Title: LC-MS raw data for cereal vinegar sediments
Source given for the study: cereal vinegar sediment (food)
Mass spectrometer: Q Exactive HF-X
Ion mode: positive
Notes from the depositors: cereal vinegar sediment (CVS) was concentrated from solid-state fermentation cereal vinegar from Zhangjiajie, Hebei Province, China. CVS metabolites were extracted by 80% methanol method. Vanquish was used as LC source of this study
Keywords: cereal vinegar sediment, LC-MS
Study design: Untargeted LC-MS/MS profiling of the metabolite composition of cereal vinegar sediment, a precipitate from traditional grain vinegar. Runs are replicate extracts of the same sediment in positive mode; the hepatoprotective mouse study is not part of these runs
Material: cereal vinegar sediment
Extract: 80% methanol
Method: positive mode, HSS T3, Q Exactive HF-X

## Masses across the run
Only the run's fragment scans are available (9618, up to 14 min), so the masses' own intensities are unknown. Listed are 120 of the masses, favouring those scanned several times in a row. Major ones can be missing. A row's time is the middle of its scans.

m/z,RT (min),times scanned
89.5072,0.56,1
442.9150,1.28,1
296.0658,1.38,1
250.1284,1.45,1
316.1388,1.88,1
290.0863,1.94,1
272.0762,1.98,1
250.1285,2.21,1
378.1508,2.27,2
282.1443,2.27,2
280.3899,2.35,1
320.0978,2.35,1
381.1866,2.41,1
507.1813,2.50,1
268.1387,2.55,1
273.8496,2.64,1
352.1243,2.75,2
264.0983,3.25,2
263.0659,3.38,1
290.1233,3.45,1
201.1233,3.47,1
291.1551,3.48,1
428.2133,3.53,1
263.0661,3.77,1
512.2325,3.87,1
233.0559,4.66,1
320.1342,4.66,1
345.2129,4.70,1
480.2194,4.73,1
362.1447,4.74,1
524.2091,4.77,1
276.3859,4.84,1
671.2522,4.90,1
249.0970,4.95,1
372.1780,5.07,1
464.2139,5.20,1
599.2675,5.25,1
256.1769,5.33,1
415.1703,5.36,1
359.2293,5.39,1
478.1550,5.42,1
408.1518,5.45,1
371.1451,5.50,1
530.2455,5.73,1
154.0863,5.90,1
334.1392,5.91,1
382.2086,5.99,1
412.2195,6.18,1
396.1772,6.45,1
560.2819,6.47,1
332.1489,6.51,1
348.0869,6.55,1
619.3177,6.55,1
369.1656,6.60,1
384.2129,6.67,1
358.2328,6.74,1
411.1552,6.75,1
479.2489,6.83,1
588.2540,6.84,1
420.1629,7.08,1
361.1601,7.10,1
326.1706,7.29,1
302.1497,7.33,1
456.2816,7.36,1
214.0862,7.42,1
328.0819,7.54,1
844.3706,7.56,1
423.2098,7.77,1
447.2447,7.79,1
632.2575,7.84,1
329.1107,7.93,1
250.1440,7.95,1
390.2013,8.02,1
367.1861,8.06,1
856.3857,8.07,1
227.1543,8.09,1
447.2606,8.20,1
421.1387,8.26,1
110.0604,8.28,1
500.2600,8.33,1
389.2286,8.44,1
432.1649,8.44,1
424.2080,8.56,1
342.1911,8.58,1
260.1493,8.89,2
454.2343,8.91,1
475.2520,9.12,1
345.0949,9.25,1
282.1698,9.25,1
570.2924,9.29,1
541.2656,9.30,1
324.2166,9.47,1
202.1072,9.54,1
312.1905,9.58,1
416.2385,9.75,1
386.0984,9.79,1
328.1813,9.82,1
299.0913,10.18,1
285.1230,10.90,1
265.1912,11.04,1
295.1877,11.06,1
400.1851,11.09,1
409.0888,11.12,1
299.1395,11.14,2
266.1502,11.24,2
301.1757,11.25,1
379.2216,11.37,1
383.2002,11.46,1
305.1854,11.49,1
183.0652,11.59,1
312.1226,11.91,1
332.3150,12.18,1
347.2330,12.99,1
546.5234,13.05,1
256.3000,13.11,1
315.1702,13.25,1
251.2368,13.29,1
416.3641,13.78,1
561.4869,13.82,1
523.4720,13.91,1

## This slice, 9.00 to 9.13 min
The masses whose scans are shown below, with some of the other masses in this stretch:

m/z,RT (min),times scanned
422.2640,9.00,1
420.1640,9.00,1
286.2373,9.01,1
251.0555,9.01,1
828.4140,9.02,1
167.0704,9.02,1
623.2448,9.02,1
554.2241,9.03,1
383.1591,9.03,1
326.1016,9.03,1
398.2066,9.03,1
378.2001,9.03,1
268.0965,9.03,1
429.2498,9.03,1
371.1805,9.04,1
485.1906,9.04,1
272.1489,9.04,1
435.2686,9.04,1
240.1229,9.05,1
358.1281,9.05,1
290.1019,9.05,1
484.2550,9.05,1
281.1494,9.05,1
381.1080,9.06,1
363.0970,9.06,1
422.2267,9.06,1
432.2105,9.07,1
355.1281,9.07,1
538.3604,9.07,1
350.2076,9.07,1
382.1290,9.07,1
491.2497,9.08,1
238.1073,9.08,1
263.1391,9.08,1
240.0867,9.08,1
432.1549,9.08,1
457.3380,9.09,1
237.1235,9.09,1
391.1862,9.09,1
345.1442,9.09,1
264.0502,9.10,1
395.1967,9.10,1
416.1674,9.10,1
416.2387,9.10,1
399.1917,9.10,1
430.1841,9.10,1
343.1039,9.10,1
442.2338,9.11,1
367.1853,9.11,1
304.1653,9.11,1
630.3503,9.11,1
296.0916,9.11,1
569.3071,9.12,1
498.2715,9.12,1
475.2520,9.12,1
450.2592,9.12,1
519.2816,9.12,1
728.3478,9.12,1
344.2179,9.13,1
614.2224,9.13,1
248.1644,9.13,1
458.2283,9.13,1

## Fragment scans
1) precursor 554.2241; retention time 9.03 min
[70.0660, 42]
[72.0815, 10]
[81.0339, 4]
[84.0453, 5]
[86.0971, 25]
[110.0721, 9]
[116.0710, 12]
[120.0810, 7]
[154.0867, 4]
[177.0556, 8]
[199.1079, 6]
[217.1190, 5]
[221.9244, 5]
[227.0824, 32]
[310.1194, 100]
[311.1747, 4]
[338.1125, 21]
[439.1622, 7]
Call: Fragments with one fitting formula: 120.0810 C8H10N+, 116.0710 C5H10NO2+, 110.0721 C5H8N3+, 86.0971 C5H12N+, 72.0815 C4H10N+, 70.0660 C4H8N+. Possible markers: 86.0971 (leucine or isoleucine immonium), 70.0660 (proline immonium). Ranked ion formulas (unconfirmed): C27H32N5O8+, score 0.09. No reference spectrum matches.

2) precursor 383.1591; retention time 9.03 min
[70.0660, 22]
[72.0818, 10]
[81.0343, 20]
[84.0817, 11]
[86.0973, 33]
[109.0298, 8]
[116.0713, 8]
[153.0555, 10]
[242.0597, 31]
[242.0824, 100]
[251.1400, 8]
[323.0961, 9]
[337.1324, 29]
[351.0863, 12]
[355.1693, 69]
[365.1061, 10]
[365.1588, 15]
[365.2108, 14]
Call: Fragments with one fitting formula: 153.0555 C8H9O3+, 116.0713 C5H10NO2+, 86.0973 C5H12N+, 84.0817 C5H10N+, 81.0343 C5H5O+, 70.0660 C4H8N+. Possible markers: 86.0973 (leucine or isoleucine immonium), 70.0660 (proline immonium). Formula: undetermined. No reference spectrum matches.

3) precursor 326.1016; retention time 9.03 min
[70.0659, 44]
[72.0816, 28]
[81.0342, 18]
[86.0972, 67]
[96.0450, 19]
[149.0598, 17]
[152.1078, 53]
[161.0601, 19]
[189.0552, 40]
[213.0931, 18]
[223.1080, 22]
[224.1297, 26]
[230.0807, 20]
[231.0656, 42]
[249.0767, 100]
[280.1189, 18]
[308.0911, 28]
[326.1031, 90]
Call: Ion formula probably C18H16NO5+. Another ion of the same compound would help confirm this.

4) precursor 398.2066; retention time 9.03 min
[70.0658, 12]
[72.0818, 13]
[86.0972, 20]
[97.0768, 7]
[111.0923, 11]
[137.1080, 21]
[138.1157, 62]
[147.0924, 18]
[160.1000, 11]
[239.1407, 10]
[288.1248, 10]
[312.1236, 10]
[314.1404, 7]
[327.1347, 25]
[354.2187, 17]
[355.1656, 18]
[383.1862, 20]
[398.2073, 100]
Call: Mass differences fit CO2 to 354.2187. Fragments with one fitting formula: 147.0924 C9H11N2+, 137.1080 C8H13N2+, 111.0923 C6H11N2+, 97.0768 C5H9N2+, 86.0972 C5H12N+, 70.0658 C4H8N+. Possible markers: 86.0972 (leucine or isoleucine immonium), 70.0658 (proline immonium). Ranked ion formulas (unconfirmed): C22H28N3O4+, score 0.19. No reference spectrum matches.

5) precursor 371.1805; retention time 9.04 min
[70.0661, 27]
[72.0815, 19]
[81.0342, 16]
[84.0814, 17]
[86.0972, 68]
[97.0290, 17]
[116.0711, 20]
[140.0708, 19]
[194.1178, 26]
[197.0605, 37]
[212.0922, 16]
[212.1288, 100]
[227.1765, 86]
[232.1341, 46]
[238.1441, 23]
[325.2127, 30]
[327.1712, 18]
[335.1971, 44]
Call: Fragments with one fitting formula: 116.0711 C5H10NO2+, 97.0290 C5H5O2+, 86.0972 C5H12N+, 84.0814 C5H10N+, 81.0342 C5H5O+, 72.0815 C4H10N+, 70.0661 C4H8N+. Possible markers: 86.0972 (leucine or isoleucine immonium), 84.0814 (lysine or pipecolate immonium), 70.0661 (proline immonium). Ranked ion formulas (unconfirmed): C17H27N2O7+, score 0.10. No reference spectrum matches.

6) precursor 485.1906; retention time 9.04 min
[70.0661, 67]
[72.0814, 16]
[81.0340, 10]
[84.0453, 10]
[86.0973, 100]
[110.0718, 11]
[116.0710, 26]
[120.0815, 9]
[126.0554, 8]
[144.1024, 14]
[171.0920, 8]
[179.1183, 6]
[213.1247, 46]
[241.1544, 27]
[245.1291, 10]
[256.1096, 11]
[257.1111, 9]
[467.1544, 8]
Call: Fragments with one fitting formula: 171.0920 C11H11N2+, 144.1024 C7H14NO2+, 126.0554 C6H8NO2+, 120.0815 C8H10N+, 116.0710 C5H10NO2+, 110.0718 C5H8N3+, 86.0973 C5H12N+, 84.0453 C4H6NO+, 81.0340 C5H5O+, 72.0814 C4H10N+, 70.0661 C4H8N+. Possible markers: 86.0973 (leucine or isoleucine immonium), 70.0661 (proline immonium). Formula: undetermined. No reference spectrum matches.

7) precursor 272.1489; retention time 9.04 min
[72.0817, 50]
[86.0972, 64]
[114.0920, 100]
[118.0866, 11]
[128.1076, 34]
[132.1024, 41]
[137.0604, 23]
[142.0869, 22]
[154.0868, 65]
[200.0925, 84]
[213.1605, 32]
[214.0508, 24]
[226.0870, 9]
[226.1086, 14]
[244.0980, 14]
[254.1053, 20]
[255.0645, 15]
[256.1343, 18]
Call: Ion formula probably C13H22NO5+.
Fragment ions: 226.1086: C11H16NO4+ (loss of C2H6O); 200.0925: C9H14NO4+ (loss of C4H8O); 154.0868: C8H12NO2+; 142.0869: C7H12NO2+; 137.0604: C8H9O2+; 132.1024: C6H14NO2+; 128.1076: C7H14NO+; 118.0866: C5H12NO2+; 114.0920: C6H12NO+; 86.0972: C5H12N+; 72.0817: C4H10N+

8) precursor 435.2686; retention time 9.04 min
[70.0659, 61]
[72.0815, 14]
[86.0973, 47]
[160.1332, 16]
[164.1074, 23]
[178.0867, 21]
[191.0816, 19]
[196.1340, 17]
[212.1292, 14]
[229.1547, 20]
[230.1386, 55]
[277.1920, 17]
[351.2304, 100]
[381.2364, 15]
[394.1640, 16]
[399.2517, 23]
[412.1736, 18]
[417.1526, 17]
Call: Fragments with one fitting formula: 86.0973 C5H12N+, 72.0815 C4H10N+, 70.0659 C4H8N+. Possible markers: 86.0973 (leucine or isoleucine immonium), 70.0659 (proline immonium). Formula: undetermined. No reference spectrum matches.

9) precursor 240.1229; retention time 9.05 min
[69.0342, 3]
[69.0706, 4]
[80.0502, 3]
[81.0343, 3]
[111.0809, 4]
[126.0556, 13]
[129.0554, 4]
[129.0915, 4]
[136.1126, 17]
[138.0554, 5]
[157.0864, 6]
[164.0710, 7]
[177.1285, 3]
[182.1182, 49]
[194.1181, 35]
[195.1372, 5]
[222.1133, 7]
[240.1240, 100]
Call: Ion formula C12H18NO4+; adduct and structure open. Likely class: Carboxylic acids and derivatives.
Fragment ions: 240.1240: C12H18NO4+ (precursor); 222.1133: C12H16NO3+ (loss of H2O); 194.1181: C11H16NO2+ (loss of CH2O2); 182.1182: C10H16NO2+ (loss of C2H2O2); 164.0710: C9H10NO2+ (loss of C3H8O2); 157.0864: C8H13O3+ (loss of C4H5NO); 138.0554: C7H8NO2+; 136.1126: C9H14N+; 129.0915: C7H13O2+; 129.0554: C6H9O3+; 126.0556: C6H8NO2+; 111.0809: C7H11O+; 81.0343: C5H5O+; 80.0502: C5H6N+; 69.0706: C5H9+; 69.0342: C4H5O+

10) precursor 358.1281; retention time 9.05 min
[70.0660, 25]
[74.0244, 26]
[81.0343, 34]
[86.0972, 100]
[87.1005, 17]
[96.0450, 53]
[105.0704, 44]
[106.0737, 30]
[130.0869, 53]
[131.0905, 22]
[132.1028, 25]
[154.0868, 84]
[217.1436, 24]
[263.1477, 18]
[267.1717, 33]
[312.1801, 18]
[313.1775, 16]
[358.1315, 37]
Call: Ion formula probably C19H20NO6+. Another ion of the same compound would help confirm this.
Fragment ions: 358.1315: C19H20NO6+ (precursor); 154.0868: C8H12NO2+; 130.0869: C6H12NO2+; 105.0704: C8H9+; 96.0450: C5H6NO+; 86.0972: C5H12N+; 81.0343: C5H5O+; 74.0244: C2H4NO2+; 70.0660: C4H8N+

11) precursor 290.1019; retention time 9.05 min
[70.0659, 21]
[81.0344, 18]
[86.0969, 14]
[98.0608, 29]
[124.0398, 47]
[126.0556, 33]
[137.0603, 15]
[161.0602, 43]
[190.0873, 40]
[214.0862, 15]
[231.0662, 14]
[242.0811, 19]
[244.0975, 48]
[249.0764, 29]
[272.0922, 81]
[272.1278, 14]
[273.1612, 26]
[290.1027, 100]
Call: Ion formula C15H16NO5+; adduct and structure open.
Fragment ions: 290.1027: C15H16NO5+ (precursor); 272.0922: C15H14NO4+ (loss of H2O); 249.0764: C13H13O5+ (loss of C2H3N); 244.0975: C14H14NO3+ (loss of CH2O2); 231.0662: C13H11O4+ (loss of C2H5NO); 190.0873: C11H12NO2+; 161.0602: C10H9O2+; 137.0603: C8H9O2+; 126.0556: C6H8NO2+; 124.0398: C6H6NO2+; 98.0608: C5H8NO+; 81.0344: C5H5O+; 70.0659: C4H8N+

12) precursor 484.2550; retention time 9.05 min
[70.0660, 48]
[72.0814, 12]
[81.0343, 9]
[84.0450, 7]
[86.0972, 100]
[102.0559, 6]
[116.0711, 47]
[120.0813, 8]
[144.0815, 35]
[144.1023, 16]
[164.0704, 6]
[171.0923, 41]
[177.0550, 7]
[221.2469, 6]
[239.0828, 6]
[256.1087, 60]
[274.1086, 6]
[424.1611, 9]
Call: Fragments with one fitting formula: 171.0923 C11H11N2+, 144.1023 C7H14NO2+, 144.0815 C10H10N+, 120.0813 C8H10N+, 116.0711 C5H10NO2+, 102.0559 C4H8NO2+, 86.0972 C5H12N+, 84.0450 C4H6NO+, 81.0343 C5H5O+, 72.0814 C4H10N+, 70.0660 C4H8N+. Possible markers: 86.0972 (leucine or isoleucine immonium), 70.0660 (proline immonium). Ranked ion formulas (unconfirmed): C25H34N5O5+, score 0.13. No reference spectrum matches.

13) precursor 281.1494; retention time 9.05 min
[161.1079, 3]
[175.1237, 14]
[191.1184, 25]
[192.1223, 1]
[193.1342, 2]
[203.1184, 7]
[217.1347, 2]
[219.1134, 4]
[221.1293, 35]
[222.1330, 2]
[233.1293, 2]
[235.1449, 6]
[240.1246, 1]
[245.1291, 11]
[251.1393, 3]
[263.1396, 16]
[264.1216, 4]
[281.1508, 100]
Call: Ion formula C14H21N2O4+; adduct and structure open.
Fragment ions: 281.1508: C14H21N2O4+ (precursor); 263.1396: C14H19N2O3+ (loss of H2O); 251.1393: C13H19N2O3+ (loss of CH2O); 245.1291: C14H17N2O2+ (loss of 2 H2O); 235.1449: C13H19N2O2+ (loss of CH2O2); 233.1293: C13H17N2O2+ (loss of CH4O2); 221.1293: C12H17N2O2+ (loss of C2H4O2); 219.1134: C12H15N2O2+ (loss of C2H6O2); 217.1347: C13H17N2O+ (loss of CH2O2 + H2O); 203.1184: C12H15N2O+ (loss of C2H6O3); 193.1342: C11H17N2O+ (loss of C3H4O3); 191.1184: C11H15N2O+ (loss of C3H6O3); 175.1237: C11H15N2+; 161.1079: C10H13N2+

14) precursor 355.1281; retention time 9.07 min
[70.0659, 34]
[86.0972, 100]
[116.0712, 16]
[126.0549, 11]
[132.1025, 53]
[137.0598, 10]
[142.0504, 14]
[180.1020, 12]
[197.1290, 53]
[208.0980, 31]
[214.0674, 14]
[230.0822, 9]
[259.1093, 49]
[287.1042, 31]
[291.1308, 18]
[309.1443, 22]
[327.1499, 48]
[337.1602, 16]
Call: Fragments with one fitting formula: 142.0504 C6H8NO3+, 132.1025 C6H14NO2+, 116.0712 C5H10NO2+, 86.0972 C5H12N+, 70.0659 C4H8N+. Possible markers: 86.0972 (leucine or isoleucine immonium), 70.0659 (proline immonium). Ranked ion formulas (unconfirmed): C11H23N4O7S+, score 0.17; C19H19N2O5+, score 0.13. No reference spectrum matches.

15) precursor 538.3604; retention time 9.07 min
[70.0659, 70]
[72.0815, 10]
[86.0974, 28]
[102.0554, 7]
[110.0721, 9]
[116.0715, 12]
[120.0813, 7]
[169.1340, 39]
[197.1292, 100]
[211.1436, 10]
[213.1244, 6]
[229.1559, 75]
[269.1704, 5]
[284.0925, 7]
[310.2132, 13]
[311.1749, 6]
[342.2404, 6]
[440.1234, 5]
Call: Likely formula C27H47N5O6 ([M+H]+, ion C27H48N5O6+). Likely class: Polypeptides.
Candidates for C27H47N5O6 [M+H]+, with the chance of each: CCC(C)C(NC(=O)C1CCCN1C(=O)C(CC(C)C)NC(=O)C(NC(=O)C1CCCN1)C(C)C)C(=O)O (in silico), p=0.07; CCC(C)C(N)C(=O)N1CCCC1C(=O)NC(C(=O)N1CCCC1C(=O)NC(CC(C)C)C(=O)O)C(C)C (in silico), p=0.03; none of these, p=0.90
Fragment ions: 342.2404: C17H32N3O4+; 310.2132: C16H28N3O3+; 284.0925: C16H14NO4+; 229.1559: C11H21N2O3+; 213.1244: C10H17N2O3+; 197.1292: C10H17N2O2+; 169.1340: C9H17N2O+; 120.0813: C8H10N+; 116.0715: C5H10NO2+; 110.0721: C5H8N3+; 102.0554: C4H8NO2+; 86.0974: C5H12N+; 72.0815: C4H10N+; 70.0659: C4H8N+

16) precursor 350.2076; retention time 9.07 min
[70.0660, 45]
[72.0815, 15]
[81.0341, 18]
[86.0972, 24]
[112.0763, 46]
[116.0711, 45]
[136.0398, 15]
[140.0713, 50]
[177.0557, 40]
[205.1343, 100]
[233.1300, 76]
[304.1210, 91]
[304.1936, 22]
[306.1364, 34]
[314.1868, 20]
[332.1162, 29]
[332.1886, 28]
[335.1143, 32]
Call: Ion formula probably C18H28N3O4+. Another ion of the same compound would help confirm this.
Fragment ions: 314.1868: C18H24N3O2+ (loss of 2 H2O); 233.1300: C13H17N2O2+; 205.1343: C12H17N2O+; 177.0557: C10H9O3+; 140.0713: C7H10NO2+; 136.0398: C7H6NO2+; 116.0711: C5H10NO2+; 112.0763: C6H10NO+; 86.0972: C5H12N+; 81.0341: C5H5O+; 72.0815: C4H10N+; 70.0660: C4H8N+

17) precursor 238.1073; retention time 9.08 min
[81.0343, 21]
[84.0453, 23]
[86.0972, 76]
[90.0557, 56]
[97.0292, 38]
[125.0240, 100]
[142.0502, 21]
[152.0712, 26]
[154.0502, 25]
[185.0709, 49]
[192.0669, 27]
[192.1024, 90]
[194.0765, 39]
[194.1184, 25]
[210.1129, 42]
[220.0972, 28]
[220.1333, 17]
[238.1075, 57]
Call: Likely formula C12H15NO4 ([M+H]+, ion C12H16NO4+).
Fragment ions: 238.1075: C12H16NO4+ (precursor); 220.0972: C12H14NO3+ (loss of H2O); 210.1129: C11H16NO3+ (loss of CO); 194.1184: C11H16NO2+ (loss of CO2); 192.1024: C11H14NO2+ (loss of CH2O2); 192.0669: C10H10NO3+ (loss of C2H6O); 154.0502: C7H8NO3+ (loss of C5H8O); 152.0712: C8H10NO2+ (loss of C4H6O2); 142.0502: C6H8NO3+ (loss of C6H8O); 125.0240: C6H5O3+; 97.0292: C5H5O2+; 90.0557: C3H8NO2+; 86.0972: C5H12N+; 84.0453: C4H6NO+; 81.0343: C5H5O+

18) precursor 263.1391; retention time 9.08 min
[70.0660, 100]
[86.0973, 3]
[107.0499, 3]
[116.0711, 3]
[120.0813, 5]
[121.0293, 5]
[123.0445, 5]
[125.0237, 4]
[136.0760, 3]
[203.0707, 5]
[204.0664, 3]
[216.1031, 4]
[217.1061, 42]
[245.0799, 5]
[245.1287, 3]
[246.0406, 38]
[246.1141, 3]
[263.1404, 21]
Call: Likely formula C14H18N2O3 ([M+H]+, ion C14H19N2O3+). Likely class: Carboxylic acids and derivatives.
Candidates for C14H18N2O3 [M+H]+, with the chance of each: Prolylyphenylalanine, O=C(O)C(Cc1ccccc1)NC(=O)C1CCCN1, p=0.21; none of these, p=0.79
Fragment ions: 263.1404: C14H19N2O3+ (precursor); 216.1031: C13H14NO2+ (loss of CH5NO); 203.0707: C12H11O3+ (loss of C2H8N2); 125.0237: C6H5O3+; 123.0445: C7H7O2+; 121.0293: C7H5O2+; 120.0813: C8H10N+; 70.0660: C4H8N+

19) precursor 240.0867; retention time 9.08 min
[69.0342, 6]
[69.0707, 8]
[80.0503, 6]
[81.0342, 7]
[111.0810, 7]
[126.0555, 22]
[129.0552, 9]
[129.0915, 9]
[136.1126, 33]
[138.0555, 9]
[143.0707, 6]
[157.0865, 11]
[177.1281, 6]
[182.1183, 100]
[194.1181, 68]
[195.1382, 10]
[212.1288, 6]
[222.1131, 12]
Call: Fragments with one fitting formula: 157.0865 C8H13O3+, 143.0707 C7H11O3+, 138.0555 C7H8NO2+, 136.1126 C9H14N+, 129.0915 C7H13O2+, 129.0552 C6H9O3+, 126.0555 C6H8NO2+, 111.0810 C7H11O+, 81.0342 C5H5O+, 80.0503 C5H6N+, 69.0707 C5H9+, 69.0342 C4H5O+. Formula: undetermined. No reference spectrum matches.

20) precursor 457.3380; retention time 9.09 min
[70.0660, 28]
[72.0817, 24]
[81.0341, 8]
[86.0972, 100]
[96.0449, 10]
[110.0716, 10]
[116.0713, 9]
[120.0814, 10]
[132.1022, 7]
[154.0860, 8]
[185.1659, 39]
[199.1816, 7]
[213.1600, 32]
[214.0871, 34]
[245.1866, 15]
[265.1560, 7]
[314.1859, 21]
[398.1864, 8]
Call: Likely formula C23H44N4O5 ([M+H]+, ion C23H45N4O5+).
Fragment ions: 314.1859: C15H26N2O5+•; 245.1866: C12H25N2O3+; 214.0871: C13H12NO2+; 213.1600: C11H21N2O2+; 199.1816: C11H23N2O+; 185.1659: C10H21N2O+; 132.1022: C6H14NO2+; 120.0814: C8H10N+; 116.0713: C5H10NO2+; 110.0716: C5H8N3+; 96.0449: C5H6NO+; 86.0972: C5H12N+; 81.0341: C5H5O+; 72.0817: C4H10N+; 70.0660: C4H8N+

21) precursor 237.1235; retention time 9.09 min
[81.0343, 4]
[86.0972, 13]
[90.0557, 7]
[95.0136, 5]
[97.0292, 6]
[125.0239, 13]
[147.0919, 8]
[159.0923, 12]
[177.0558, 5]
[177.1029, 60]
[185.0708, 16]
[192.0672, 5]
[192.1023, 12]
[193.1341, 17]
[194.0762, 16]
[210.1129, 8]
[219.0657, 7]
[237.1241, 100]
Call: Ion formula C12H17N2O3+; adduct and structure open.
Fragment ions: 237.1241: C12H17N2O3+ (precursor); 210.1129: C11H16NO3+ (loss of HCN); 193.1341: C11H17N2O+ (loss of CO2); 192.1023: C11H14NO2+ (loss of CH3NO); 192.0672: C10H10NO3+ (loss of C2H7N); 177.1029: C10H13N2O+ (loss of C2H4O2); 177.0558: C10H9O3+ (loss of C2H8N2); 159.0923: C10H11N2+ (loss of C2H6O3); 147.0919: C9H11N2+ (loss of C3H6O3); 125.0239: C6H5O3+; 97.0292: C5H5O2+; 95.0136: C5H3O2+; 90.0557: C3H8NO2+; 86.0972: C5H12N+; 81.0343: C5H5O+

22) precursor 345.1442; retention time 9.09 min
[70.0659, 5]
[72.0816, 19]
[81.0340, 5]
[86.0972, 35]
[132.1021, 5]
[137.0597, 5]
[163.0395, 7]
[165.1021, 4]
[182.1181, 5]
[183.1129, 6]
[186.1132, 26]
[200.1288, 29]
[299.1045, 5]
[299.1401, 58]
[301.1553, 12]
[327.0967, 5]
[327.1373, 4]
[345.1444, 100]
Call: Ion formula probably C18H21N2O5+.
Fragment ions: 345.1444: C18H21N2O5+ (precursor); 301.1553: C17H21N2O3+ (loss of CO2); 299.1401: C17H19N2O3+ (loss of CH2O2); 299.1045: C16H15N2O4+ (loss of C2H6O); 186.1132: C9H16NO3+; 183.1129: C9H15N2O2+; 182.1181: C10H16NO2+; 165.1021: C9H13N2O+; 163.0395: C9H7O3+; 137.0597: C8H9O2+; 132.1021: C6H14NO2+; 86.0972: C5H12N+; 81.0340: C5H5O+; 72.0816: C4H10N+; 70.0659: C4H8N+

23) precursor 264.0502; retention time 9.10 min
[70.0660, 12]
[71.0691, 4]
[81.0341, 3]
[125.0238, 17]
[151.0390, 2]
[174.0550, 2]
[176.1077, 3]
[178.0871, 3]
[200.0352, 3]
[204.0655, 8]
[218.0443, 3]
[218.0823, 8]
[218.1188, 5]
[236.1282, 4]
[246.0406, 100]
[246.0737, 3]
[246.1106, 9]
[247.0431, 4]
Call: Likely formula C12H9NO6 ([M+H]+, ion C12H10NO6+).
Fragment ions: 246.0406: C12H8NO5+ (loss of H2O); 125.0238: C6H5O3+

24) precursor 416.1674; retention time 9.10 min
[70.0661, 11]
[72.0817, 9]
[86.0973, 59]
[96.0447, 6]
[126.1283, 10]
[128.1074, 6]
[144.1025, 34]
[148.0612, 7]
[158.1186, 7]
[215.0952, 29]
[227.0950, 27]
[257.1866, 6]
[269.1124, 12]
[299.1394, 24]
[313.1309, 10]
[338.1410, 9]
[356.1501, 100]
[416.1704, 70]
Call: Fragments with one fitting formula: 158.1186 C8H16NO2+, 148.0612 C5H10NO4+, 144.1025 C7H14NO2+, 128.1074 C7H14NO+, 126.1283 C8H16N+, 96.0447 C5H6NO+, 86.0973 C5H12N+, 72.0817 C4H10N+. Possible markers: 86.0973 (leucine or isoleucine immonium). Ranked ion formulas (unconfirmed): C18H30N3O4S2+, score 0.10. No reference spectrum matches.

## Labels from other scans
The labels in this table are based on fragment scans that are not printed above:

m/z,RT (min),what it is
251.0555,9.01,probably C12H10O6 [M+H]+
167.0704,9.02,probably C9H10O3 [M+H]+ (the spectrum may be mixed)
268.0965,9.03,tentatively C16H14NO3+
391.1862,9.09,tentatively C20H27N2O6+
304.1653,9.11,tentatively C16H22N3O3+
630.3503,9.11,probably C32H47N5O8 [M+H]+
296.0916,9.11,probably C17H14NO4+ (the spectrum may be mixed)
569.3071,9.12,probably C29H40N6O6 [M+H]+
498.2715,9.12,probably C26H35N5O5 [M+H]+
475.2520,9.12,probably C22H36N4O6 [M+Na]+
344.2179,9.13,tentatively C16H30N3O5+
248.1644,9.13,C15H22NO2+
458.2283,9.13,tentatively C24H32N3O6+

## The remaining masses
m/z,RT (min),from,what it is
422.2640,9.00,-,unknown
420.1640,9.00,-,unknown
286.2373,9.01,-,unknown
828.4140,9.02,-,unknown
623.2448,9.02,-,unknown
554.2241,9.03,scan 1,unknown
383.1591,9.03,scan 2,unknown
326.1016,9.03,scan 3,tentatively C18H16NO5+
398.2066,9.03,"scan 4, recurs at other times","unknown (perhaps background, or a peak's tail)"
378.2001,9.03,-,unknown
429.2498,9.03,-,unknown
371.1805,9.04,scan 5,unknown
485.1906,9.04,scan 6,unknown
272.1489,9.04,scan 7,tentatively C13H22NO5+
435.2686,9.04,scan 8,unknown
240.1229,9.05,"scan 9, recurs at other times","C12H18NO4+ (perhaps background, or a peak's tail)"
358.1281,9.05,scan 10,tentatively C19H20NO6+
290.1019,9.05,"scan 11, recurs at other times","C15H16NO5+ (perhaps background, or a peak's tail)"
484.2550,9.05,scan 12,unknown
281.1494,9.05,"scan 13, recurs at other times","C14H21N2O4+ (perhaps background, or a peak's tail)"
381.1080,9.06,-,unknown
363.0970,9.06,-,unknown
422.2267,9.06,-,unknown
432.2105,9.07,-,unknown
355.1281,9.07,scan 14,unknown
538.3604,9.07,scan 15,probably C27H47N5O6 [M+H]+
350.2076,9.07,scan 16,tentatively C18H28N3O4+
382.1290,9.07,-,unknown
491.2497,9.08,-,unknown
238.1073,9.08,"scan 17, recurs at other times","probably C12H15NO4 [M+H]+ (perhaps background, or a peak's tail)"
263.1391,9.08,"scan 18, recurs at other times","probably C14H18N2O3 [M+H]+ (perhaps background, or a peak's tail)"
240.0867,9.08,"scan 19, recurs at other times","unknown (perhaps background, or a peak's tail)"
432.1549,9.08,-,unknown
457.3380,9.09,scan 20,probably C23H44N4O5 [M+H]+
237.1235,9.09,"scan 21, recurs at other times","C12H17N2O3+ (perhaps background, or a peak's tail)"
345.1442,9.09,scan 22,tentatively C18H21N2O5+
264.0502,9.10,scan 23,probably C12H9NO6 [M+H]+
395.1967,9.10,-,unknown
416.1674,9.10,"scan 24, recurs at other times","unknown (perhaps background, or a peak's tail)"
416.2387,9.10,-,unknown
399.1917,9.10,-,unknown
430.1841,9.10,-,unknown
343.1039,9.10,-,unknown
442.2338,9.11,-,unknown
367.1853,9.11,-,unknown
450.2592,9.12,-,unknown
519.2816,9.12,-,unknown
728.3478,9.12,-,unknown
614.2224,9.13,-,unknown